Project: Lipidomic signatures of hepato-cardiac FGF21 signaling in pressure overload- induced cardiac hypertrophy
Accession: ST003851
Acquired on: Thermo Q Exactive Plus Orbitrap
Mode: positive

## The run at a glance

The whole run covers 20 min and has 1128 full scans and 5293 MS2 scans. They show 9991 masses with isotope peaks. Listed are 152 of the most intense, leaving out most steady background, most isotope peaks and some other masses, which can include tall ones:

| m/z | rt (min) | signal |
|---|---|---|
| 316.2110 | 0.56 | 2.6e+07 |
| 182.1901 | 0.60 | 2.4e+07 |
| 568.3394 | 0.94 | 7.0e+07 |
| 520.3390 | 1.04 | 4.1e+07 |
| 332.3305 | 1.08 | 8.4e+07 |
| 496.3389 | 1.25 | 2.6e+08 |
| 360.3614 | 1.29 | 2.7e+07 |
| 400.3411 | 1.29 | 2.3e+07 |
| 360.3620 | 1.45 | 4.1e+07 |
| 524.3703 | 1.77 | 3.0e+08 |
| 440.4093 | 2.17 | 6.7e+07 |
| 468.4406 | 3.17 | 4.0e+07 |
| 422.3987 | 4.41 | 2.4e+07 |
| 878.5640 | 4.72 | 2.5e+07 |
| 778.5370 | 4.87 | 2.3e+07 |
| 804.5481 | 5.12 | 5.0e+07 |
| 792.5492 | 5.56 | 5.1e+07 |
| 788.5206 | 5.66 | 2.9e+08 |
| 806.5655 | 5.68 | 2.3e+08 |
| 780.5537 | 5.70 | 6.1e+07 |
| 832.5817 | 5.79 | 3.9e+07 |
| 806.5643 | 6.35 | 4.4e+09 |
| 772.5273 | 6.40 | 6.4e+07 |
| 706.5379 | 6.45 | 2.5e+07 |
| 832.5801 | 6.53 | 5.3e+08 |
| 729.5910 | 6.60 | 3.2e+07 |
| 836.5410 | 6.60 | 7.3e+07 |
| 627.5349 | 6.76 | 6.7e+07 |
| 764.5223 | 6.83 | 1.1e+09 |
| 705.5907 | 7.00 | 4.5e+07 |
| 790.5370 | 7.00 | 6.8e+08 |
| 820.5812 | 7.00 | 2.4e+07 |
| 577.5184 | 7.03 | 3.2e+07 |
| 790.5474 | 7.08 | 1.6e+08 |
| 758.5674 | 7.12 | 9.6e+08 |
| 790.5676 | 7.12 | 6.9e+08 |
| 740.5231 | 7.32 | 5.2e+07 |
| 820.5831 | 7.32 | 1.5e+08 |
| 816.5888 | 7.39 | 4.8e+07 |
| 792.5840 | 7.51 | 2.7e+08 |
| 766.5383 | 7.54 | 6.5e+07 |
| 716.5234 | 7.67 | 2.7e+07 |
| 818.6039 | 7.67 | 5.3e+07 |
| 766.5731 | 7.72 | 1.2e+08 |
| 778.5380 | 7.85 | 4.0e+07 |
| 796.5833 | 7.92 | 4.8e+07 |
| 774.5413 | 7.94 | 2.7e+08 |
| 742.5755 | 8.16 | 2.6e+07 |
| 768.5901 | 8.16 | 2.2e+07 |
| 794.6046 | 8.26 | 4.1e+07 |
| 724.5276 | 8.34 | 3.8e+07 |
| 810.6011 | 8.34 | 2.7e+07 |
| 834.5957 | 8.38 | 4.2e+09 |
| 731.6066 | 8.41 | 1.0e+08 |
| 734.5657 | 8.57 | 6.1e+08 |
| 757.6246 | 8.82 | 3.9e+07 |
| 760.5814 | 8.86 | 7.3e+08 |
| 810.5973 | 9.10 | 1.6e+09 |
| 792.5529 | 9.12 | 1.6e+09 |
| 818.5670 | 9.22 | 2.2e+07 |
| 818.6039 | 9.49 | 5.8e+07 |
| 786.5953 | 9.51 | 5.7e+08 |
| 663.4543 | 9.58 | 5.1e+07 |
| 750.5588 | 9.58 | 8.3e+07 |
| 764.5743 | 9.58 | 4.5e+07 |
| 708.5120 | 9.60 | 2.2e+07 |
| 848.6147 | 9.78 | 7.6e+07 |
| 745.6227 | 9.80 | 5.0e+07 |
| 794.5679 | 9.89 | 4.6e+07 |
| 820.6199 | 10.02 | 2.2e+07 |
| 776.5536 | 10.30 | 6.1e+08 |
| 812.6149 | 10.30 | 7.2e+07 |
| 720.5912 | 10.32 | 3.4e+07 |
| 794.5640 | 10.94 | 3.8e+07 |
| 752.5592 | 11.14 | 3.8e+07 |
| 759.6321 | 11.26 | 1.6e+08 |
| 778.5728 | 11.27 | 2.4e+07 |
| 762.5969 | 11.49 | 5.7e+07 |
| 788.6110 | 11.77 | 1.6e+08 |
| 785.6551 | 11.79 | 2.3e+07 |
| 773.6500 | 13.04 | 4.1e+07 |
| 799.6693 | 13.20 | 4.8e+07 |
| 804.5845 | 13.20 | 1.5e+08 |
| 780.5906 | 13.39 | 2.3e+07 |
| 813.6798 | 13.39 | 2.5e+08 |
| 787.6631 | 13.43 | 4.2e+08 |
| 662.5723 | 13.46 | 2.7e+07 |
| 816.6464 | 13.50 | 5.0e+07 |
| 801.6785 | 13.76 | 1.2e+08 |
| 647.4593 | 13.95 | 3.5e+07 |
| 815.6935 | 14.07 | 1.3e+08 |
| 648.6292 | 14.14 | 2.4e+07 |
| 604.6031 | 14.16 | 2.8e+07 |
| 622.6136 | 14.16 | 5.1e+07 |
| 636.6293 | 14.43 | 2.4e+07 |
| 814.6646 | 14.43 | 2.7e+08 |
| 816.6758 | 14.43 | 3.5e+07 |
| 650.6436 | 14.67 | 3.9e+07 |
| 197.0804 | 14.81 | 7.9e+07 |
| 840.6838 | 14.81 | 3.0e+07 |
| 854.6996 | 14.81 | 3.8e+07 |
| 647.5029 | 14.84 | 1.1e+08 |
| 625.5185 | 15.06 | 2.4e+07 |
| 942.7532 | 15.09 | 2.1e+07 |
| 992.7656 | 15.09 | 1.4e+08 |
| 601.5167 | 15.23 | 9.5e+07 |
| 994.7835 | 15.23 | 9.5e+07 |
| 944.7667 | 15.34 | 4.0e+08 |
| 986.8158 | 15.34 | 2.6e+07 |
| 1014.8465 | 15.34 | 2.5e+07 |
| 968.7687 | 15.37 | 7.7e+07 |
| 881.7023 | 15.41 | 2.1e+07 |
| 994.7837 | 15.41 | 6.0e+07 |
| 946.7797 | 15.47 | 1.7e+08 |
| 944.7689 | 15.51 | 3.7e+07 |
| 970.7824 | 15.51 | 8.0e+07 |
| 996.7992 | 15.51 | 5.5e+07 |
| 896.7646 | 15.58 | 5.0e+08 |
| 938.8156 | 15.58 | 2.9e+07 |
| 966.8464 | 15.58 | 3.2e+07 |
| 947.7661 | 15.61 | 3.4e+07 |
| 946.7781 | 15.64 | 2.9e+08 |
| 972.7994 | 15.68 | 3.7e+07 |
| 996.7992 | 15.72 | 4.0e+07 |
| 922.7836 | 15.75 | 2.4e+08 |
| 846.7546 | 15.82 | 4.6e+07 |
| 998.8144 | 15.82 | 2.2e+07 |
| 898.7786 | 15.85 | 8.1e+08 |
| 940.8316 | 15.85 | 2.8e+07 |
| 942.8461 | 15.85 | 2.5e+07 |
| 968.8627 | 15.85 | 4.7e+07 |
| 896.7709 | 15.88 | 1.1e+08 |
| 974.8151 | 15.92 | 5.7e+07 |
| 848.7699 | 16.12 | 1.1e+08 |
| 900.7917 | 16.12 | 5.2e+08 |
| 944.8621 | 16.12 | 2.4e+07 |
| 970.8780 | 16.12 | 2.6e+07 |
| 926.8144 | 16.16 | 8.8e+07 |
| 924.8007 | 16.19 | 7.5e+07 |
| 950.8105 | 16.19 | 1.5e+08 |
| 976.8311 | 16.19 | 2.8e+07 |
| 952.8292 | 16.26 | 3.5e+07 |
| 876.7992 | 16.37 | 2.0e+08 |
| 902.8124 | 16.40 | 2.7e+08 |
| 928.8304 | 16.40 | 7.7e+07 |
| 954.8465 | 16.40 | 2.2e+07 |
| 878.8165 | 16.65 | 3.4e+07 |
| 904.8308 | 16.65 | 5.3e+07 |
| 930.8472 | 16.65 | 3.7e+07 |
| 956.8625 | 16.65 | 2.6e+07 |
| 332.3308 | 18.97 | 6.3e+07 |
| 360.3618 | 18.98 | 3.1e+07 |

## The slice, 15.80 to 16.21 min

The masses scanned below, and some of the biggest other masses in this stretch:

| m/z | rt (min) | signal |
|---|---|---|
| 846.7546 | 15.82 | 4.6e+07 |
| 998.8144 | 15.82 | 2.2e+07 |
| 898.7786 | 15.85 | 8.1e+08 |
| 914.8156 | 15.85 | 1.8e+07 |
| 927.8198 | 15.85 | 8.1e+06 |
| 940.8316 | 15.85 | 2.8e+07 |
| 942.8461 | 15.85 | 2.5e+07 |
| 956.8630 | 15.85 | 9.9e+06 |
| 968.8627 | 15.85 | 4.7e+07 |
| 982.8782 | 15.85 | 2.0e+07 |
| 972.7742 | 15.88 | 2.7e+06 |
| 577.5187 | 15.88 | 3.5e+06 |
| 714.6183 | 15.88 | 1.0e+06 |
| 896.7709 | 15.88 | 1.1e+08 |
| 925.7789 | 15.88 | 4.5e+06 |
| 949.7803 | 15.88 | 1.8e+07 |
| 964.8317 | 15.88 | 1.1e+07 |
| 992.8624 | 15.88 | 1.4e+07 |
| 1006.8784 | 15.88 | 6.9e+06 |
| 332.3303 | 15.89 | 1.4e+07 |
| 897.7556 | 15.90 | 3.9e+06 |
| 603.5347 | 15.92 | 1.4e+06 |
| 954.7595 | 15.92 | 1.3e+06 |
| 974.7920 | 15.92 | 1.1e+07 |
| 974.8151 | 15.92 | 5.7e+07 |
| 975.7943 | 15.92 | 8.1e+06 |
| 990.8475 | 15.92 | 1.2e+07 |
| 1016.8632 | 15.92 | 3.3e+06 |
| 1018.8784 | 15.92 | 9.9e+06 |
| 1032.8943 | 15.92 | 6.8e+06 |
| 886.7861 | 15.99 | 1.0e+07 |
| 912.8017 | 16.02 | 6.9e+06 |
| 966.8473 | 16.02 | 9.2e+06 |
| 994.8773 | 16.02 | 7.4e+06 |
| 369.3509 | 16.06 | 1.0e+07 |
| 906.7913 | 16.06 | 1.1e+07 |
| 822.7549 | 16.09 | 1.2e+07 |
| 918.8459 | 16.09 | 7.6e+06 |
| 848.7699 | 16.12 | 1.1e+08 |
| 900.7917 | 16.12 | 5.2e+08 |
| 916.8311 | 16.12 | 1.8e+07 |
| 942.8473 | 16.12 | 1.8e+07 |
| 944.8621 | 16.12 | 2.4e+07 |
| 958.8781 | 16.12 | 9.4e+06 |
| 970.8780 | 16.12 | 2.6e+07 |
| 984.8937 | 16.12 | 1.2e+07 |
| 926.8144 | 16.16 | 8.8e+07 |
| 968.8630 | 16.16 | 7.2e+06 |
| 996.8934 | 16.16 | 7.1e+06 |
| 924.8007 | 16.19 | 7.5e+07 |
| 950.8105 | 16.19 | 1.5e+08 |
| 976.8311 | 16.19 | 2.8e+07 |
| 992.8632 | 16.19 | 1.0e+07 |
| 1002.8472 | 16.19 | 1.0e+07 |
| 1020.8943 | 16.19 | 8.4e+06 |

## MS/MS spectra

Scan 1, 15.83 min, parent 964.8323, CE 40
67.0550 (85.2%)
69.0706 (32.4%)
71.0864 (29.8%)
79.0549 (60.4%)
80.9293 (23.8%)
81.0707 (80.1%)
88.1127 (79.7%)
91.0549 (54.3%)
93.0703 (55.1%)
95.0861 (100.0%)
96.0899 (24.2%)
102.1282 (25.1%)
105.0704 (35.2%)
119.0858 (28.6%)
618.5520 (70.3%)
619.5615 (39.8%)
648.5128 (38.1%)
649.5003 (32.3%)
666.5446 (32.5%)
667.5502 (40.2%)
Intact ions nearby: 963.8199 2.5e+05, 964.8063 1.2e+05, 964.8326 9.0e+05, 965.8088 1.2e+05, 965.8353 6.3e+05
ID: Ion formula probably C62H110NO6+. (p = 0.86).
Peak formulas, by exact mass:
  m/z 67.0550 C5H7+
  m/z 69.0706 C5H9+
  m/z 71.0864 C5H11+
  m/z 79.0549 C6H7+
  m/z 81.0707 C6H9+
  m/z 91.0549 C7H7+
  m/z 93.0703 C7H9+
  m/z 95.0861 C7H11+
  m/z 105.0704 C8H9+
  m/z 119.0858 C9H11+
  m/z 648.5128 C43H68O4+•
  m/z 666.5446 C43H72NO4+

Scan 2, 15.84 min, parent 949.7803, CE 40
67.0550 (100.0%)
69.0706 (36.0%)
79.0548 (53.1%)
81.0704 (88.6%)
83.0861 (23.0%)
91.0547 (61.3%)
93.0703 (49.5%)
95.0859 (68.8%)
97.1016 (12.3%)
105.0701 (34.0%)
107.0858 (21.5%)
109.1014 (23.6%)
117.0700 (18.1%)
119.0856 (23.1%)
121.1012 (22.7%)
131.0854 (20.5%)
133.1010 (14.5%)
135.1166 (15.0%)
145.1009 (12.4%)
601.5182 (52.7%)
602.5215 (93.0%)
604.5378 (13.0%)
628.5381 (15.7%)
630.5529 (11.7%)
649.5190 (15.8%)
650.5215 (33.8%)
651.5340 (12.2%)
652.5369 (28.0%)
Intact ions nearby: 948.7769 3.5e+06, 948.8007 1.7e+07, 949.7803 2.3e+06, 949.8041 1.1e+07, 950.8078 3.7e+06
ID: By mass alone: 145.1009 C11H13+, 135.1166 C10H15+, 133.1010 C10H13+, 131.0854 C10H11+, 121.1012 C9H13+, 119.0856 C9H11+, 117.0700 C9H9+, 109.1014 C8H13+, 107.0858 C8H11+, 105.0701 C8H9+, 97.1016 C7H13+, 95.0859 C7H11+, 93.0703 C7H9+, 91.0547 C7H7+, 83.0861 C6H11+, 81.0704 C6H9+, 79.0548 C6H7+, 69.0706 C5H9+, 67.0550 C5H7+. The spectrum may be mixed.

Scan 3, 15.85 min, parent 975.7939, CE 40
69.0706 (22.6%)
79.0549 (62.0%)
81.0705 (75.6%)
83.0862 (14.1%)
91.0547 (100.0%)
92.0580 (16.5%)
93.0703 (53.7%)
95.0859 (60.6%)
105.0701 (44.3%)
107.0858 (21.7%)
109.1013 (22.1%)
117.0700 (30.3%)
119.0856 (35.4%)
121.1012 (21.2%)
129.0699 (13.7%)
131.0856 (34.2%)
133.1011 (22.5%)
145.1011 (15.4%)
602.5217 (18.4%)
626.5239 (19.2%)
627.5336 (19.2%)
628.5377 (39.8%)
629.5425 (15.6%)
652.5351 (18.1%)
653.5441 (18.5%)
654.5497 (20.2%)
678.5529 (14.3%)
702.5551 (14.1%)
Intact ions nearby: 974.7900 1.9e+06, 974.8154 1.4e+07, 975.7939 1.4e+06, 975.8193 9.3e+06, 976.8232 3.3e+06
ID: By mass alone: 145.1011 C11H13+, 133.1011 C10H13+, 131.0856 C10H11+, 129.0699 C10H9+, 121.1012 C9H13+, 119.0856 C9H11+, 117.0700 C9H9+, 109.1013 C8H13+, 107.0858 C8H11+, 105.0701 C8H9+, 95.0859 C7H11+, 93.0703 C7H9+, 91.0547 C7H7+, 83.0862 C6H11+, 81.0705 C6H9+, 79.0549 C6H7+, 69.0706 C5H9+. The spectrum may be mixed.

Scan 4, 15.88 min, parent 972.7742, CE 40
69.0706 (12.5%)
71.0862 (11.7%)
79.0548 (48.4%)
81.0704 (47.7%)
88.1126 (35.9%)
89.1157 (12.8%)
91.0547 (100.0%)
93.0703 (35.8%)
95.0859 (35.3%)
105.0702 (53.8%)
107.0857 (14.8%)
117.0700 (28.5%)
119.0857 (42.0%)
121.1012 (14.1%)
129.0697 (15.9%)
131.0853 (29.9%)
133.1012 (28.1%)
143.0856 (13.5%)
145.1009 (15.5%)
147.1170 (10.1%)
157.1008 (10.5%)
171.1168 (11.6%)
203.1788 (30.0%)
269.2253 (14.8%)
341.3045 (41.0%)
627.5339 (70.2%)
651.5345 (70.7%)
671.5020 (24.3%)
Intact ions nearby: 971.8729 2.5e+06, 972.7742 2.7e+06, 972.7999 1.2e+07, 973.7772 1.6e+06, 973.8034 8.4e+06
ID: By mass alone: 171.1168 C13H15+, 147.1170 C11H15+, 145.1009 C11H13+, 143.0856 C11H11+, 133.1012 C10H13+, 131.0853 C10H11+, 129.0697 C10H9+, 121.1012 C9H13+, 119.0857 C9H11+, 117.0700 C9H9+, 107.0857 C8H11+, 105.0702 C8H9+, 95.0859 C7H11+, 93.0703 C7H9+, 91.0547 C7H7+, 88.1126 C5H14N+, 81.0704 C6H9+, 79.0548 C6H7+, 71.0862 C5H11+, 69.0706 C5H9+. The spectrum may be mixed.

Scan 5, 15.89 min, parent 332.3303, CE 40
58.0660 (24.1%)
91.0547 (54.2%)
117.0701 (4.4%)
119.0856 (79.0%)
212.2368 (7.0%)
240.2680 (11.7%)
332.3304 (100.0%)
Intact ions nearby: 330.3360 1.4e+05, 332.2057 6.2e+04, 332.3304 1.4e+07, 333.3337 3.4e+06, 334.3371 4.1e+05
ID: Ion formula probably C23H42N+. (p = 0.79).
Peak formulas, by exact mass:
  m/z 58.0660 C3H8N+
  m/z 91.0547 C7H7+
  m/z 117.0701 C9H9+
  m/z 119.0856 C9H11+
  m/z 212.2368 C14H30N+ loss of C9H12
  m/z 240.2680 C16H34N+ loss of C7H8
  m/z 332.3304 C23H42N+ precursor

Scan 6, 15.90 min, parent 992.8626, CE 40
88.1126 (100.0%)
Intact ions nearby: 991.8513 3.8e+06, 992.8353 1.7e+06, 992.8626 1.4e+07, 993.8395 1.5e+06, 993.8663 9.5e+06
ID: Ion formula probably C64H114NO6+. (p = 0.74)

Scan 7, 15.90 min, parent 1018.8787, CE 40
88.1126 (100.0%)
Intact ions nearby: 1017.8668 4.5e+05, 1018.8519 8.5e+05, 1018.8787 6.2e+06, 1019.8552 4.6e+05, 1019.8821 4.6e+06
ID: Ion formula probably C66H116NO6+. (p = 0.83) Class: Glycerolipids.

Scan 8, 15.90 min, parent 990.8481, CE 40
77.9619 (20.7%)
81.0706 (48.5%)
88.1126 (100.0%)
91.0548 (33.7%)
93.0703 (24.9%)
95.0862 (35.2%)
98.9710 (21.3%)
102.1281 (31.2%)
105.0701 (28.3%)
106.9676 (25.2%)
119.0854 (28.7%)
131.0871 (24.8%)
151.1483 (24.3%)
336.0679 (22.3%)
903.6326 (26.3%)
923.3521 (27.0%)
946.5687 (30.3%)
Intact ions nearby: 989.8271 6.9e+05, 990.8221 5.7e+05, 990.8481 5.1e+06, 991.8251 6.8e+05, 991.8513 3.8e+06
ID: Ion formula probably C64H112NO6+. (p = 0.74). Class: Glycerolipids.
Peak formulas, by exact mass:
  m/z 81.0706 C6H9+
  m/z 91.0548 C7H7+
  m/z 93.0703 C7H9+
  m/z 95.0862 C7H11+
  m/z 105.0701 C8H9+
  m/z 119.0854 C9H11+
  m/z 151.1483 C11H19+

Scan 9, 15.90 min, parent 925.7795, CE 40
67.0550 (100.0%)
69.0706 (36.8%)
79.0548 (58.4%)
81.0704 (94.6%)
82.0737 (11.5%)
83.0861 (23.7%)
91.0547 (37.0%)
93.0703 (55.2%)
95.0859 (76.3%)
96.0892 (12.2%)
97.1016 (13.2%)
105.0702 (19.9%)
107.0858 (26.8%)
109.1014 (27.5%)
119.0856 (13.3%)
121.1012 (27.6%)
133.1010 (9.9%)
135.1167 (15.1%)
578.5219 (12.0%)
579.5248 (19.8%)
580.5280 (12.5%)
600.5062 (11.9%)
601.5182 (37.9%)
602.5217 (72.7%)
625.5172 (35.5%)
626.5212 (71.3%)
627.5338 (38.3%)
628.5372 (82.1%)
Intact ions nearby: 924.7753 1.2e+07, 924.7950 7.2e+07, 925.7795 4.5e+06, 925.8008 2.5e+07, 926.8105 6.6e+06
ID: By mass alone: 135.1167 C10H15+, 133.1010 C10H13+, 121.1012 C9H13+, 119.0856 C9H11+, 109.1014 C8H13+, 107.0858 C8H11+, 105.0702 C8H9+, 97.1016 C7H13+, 95.0859 C7H11+, 93.0703 C7H9+, 91.0547 C7H7+, 83.0861 C6H11+, 81.0704 C6H9+, 79.0548 C6H7+, 69.0706 C5H9+, 67.0550 C5H7+. The spectrum may be mixed.

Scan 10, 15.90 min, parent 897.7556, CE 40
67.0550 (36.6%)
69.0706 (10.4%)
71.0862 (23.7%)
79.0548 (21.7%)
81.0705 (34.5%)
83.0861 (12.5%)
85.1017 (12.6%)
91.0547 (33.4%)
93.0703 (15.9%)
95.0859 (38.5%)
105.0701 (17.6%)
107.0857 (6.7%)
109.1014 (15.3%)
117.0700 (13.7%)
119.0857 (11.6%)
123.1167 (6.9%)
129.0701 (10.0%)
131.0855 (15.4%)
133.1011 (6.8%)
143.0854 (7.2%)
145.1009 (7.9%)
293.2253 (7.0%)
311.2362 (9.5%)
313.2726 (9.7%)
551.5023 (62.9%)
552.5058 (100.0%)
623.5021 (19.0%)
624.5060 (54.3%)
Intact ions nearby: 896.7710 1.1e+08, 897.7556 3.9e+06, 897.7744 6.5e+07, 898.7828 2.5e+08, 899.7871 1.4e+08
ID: By mass alone: 145.1009 C11H13+, 143.0854 C11H11+, 133.1011 C10H13+, 131.0855 C10H11+, 129.0701 C10H9+, 123.1167 C9H15+, 119.0857 C9H11+, 117.0700 C9H9+, 109.1014 C8H13+, 107.0857 C8H11+, 105.0701 C8H9+, 95.0859 C7H11+, 93.0703 C7H9+, 91.0547 C7H7+, 85.1017 C6H13+, 83.0861 C6H11+, 81.0705 C6H9+, 79.0548 C6H7+, 71.0862 C5H11+, 69.0706 C5H9+, 67.0550 C5H7+. The spectrum may be mixed.

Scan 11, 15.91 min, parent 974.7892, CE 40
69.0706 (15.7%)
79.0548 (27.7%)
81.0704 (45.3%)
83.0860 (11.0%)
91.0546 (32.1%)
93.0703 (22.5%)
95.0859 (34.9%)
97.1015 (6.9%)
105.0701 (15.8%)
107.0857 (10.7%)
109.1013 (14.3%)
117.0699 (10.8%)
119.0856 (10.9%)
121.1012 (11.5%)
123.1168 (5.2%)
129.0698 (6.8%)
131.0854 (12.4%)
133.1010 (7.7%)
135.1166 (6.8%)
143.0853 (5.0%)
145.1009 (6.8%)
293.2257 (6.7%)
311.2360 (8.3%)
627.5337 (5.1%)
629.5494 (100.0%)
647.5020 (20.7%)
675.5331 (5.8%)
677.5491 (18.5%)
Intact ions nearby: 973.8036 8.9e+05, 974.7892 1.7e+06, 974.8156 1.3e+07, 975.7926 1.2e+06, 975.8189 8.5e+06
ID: By mass alone: 145.1009 C11H13+, 143.0853 C11H11+, 135.1166 C10H15+, 133.1010 C10H13+, 131.0854 C10H11+, 129.0698 C10H9+, 123.1168 C9H15+, 121.1012 C9H13+, 119.0856 C9H11+, 117.0699 C9H9+, 109.1013 C8H13+, 107.0857 C8H11+, 105.0701 C8H9+, 97.1015 C7H13+, 95.0859 C7H11+, 93.0703 C7H9+, 91.0546 C7H7+, 83.0860 C6H11+, 81.0704 C6H9+, 79.0548 C6H7+, 69.0706 C5H9+. The spectrum may be mixed.

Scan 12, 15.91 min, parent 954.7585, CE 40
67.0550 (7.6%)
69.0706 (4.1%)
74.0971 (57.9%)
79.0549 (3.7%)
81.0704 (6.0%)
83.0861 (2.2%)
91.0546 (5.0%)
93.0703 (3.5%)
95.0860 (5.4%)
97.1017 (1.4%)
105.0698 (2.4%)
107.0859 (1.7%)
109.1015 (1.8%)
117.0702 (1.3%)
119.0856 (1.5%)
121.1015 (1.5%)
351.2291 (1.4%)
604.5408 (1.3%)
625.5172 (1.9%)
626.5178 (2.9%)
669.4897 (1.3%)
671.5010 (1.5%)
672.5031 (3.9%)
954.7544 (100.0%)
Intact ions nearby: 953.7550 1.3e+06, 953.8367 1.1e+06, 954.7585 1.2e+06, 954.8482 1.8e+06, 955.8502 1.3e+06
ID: The ion is C61H102NaO6+. The selected precursor is its M+1 isotope peak. The spectrum may be mixed.

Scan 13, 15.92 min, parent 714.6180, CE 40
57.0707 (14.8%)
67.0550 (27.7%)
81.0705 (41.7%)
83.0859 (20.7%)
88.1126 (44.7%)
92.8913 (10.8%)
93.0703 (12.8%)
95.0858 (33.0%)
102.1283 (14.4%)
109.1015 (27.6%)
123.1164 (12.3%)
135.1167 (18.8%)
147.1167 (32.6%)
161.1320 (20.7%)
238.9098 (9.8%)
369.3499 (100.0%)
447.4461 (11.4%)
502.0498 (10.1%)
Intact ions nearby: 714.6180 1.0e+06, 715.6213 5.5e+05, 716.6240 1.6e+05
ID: The ion is C49H80NO2+. (p = 0.98). Class: Steroids and steroid derivatives.
Peak formulas, by exact mass:
  m/z 57.0707 C4H9+
  m/z 67.0550 C5H7+
  m/z 81.0705 C6H9+
  m/z 83.0859 C6H11+
  m/z 93.0703 C7H9+
  m/z 95.0858 C7H11+
  m/z 109.1015 C8H13+
  m/z 123.1164 C9H15+
  m/z 135.1167 C10H15+
  m/z 147.1167 C11H15+
  m/z 161.1320 C12H17+

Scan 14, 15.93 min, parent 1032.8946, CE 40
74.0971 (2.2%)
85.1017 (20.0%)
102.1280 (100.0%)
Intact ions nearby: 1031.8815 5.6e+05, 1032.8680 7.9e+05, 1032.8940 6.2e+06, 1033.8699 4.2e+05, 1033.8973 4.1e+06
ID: Ion formula probably C67H118NO6+. (p = 0.81). Class: Glycerolipids.
Peak formulas, by exact mass:
  m/z 85.1017 C6H13+

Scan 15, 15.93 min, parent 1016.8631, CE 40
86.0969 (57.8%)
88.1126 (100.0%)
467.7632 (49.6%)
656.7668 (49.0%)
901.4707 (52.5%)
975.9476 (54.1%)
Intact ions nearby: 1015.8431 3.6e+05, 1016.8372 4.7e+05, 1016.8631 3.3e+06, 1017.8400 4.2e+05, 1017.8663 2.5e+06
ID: Ion formula probably C66H114NO6+.

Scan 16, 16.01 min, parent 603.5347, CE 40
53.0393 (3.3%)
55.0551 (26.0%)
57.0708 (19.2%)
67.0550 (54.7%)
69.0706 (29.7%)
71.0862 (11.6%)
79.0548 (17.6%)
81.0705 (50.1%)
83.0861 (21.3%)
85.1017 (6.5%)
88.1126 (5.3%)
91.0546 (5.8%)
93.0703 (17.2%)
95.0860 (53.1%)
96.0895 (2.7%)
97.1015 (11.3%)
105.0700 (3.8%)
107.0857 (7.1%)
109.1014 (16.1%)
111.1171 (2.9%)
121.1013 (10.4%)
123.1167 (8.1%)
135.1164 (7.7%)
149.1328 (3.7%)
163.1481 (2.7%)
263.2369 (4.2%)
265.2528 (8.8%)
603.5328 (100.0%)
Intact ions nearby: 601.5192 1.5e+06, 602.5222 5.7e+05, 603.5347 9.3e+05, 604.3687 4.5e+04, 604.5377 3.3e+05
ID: The ion is C39H71O4+. (p = 1.00). Class: Glycerolipids.
Peak formulas, by exact mass:
  m/z 53.0393 C4H5+
  m/z 55.0551 C4H7+
  m/z 57.0708 C4H9+
  m/z 67.0550 C5H7+
  m/z 69.0706 C5H9+
  m/z 71.0862 C5H11+
  m/z 79.0548 C6H7+
  m/z 81.0705 C6H9+
  m/z 83.0861 C6H11+
  m/z 85.1017 C6H13+
  m/z 91.0546 C7H7+
  m/z 93.0703 C7H9+
  m/z 95.0860 C7H11+
  m/z 97.1015 C7H13+
  m/z 105.0700 C8H9+
  m/z 107.0857 C8H11+
  m/z 109.1014 C8H13+
  m/z 111.1171 C8H15+
  m/z 121.1013 C9H13+
  m/z 123.1167 C9H15+
  m/z 135.1164 C10H15+
  m/z 149.1328 C11H17+
  m/z 163.1481 C12H19+
  m/z 263.2369 C18H31O+
  m/z 265.2528 C18H33O+
  m/z 603.5328 C39H71O4+ precursor

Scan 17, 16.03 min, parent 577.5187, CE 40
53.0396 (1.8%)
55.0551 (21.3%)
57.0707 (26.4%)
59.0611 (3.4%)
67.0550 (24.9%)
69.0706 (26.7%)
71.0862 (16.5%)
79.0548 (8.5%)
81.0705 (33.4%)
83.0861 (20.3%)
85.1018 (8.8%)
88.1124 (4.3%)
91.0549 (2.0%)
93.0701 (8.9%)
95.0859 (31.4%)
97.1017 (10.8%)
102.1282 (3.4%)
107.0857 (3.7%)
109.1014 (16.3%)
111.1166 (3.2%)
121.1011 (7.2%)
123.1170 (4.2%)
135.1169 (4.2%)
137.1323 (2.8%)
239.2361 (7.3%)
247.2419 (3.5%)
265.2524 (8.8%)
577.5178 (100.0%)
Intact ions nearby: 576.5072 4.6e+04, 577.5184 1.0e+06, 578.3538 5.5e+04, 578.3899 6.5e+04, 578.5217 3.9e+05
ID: The ion is C37H69O4+. (p = 1.00). Class: Glycerolipids.
Peak formulas, by exact mass:
  m/z 53.0396 C4H5+
  m/z 55.0551 C4H7+
  m/z 57.0707 C4H9+
  m/z 67.0550 C5H7+
  m/z 69.0706 C5H9+
  m/z 71.0862 C5H11+
  m/z 79.0548 C6H7+
  m/z 81.0705 C6H9+
  m/z 83.0861 C6H11+
  m/z 85.1018 C6H13+
  m/z 91.0549 C7H7+
  m/z 93.0701 C7H9+
  m/z 95.0859 C7H11+
  m/z 97.1017 C7H13+
  m/z 107.0857 C8H11+
  m/z 109.1014 C8H13+
  m/z 111.1166 C8H15+
  m/z 121.1011 C9H13+
  m/z 123.1170 C9H15+
  m/z 135.1169 C10H15+
  m/z 137.1323 C10H17+
  m/z 247.2419 C18H31+
  m/z 265.2524 C18H33O+
  m/z 577.5178 C37H69O4+ precursor

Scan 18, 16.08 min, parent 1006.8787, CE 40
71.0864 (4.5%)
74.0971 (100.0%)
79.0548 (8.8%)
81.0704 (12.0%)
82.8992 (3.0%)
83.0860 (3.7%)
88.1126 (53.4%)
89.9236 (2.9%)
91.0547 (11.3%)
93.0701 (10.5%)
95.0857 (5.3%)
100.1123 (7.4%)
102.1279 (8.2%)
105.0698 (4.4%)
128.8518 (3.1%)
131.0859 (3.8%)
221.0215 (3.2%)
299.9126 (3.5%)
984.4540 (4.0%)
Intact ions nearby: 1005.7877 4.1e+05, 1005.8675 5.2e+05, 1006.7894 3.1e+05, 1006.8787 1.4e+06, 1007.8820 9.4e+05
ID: The ion is C65H116NO6+. (p = 0.99). Class: Glycerolipids.
Peak formulas, by exact mass:
  m/z 71.0864 C5H11+
  m/z 79.0548 C6H7+
  m/z 81.0704 C6H9+
  m/z 91.0547 C7H7+
  m/z 93.0701 C7H9+
  m/z 95.0857 C7H11+
  m/z 105.0698 C8H9+

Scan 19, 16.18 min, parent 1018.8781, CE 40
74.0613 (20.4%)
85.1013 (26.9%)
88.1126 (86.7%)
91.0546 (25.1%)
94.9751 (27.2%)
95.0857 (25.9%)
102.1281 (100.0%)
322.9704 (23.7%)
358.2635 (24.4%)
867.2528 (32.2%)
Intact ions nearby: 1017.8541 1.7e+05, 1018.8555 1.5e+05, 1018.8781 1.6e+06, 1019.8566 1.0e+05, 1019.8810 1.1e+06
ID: Ion formula probably C66H116NO6+. This scan alone may not settle the call. (p = 0.79).
Peak formulas, by exact mass:
  m/z 85.1013 C6H13+
  m/z 91.0546 C7H7+
  m/z 95.0857 C7H11+

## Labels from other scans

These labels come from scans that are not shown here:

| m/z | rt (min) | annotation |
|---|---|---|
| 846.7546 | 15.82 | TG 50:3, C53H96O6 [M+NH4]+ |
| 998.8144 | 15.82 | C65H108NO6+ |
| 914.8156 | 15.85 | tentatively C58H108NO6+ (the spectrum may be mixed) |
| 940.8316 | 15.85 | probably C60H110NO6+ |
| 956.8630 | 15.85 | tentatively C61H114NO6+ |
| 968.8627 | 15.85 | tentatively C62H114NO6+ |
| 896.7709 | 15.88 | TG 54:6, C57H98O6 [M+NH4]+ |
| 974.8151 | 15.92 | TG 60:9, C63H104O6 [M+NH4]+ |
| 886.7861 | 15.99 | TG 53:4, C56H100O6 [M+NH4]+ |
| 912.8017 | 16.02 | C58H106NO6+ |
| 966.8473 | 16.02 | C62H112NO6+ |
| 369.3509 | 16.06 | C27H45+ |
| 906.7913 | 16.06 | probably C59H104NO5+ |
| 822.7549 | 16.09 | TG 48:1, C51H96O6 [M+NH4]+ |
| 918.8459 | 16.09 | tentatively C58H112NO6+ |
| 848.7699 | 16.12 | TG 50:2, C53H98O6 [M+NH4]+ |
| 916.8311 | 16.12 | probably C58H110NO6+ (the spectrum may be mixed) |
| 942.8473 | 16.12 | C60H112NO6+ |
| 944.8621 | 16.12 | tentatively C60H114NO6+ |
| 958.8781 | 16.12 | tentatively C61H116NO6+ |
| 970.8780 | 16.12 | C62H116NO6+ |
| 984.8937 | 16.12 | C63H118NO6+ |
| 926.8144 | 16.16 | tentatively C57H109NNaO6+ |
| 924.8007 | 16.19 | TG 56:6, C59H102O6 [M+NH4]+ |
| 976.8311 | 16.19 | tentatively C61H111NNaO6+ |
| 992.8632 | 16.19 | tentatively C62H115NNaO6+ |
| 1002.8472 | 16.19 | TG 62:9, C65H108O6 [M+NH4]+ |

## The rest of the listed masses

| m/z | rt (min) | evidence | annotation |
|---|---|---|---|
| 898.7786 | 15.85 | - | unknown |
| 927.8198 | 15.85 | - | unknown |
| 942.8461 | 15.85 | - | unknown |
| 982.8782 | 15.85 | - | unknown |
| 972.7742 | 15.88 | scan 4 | unknown |
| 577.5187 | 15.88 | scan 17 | C37H69O4+ |
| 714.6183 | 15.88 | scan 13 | C49H80NO2+ |
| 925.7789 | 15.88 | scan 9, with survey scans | probably an isotope peak of 922.7839 |
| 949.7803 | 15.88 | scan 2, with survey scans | probably an isotope peak of 948.7781 |
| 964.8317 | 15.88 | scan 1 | tentatively C62H110NO6+ |
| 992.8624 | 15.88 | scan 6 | tentatively C64H114NO6+ |
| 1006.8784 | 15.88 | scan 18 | C65H116NO6+ |
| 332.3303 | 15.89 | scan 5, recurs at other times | tentatively C23H42N+ (perhaps background, or a peak's tail) |
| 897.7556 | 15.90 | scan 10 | unknown |
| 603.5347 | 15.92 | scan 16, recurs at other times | C39H71O4+ (perhaps background, or a peak's tail) |
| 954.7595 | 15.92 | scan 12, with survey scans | probably an isotope peak of 953.7557 |
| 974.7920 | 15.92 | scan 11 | unknown |
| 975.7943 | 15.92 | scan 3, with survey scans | probably an isotope peak of 974.7920 |
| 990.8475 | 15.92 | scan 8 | tentatively C64H112NO6+ |
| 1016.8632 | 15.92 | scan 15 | tentatively C66H114NO6+ |
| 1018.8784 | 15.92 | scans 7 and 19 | tentatively C66H116NO6+ |
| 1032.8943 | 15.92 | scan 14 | tentatively C67H118NO6+ |
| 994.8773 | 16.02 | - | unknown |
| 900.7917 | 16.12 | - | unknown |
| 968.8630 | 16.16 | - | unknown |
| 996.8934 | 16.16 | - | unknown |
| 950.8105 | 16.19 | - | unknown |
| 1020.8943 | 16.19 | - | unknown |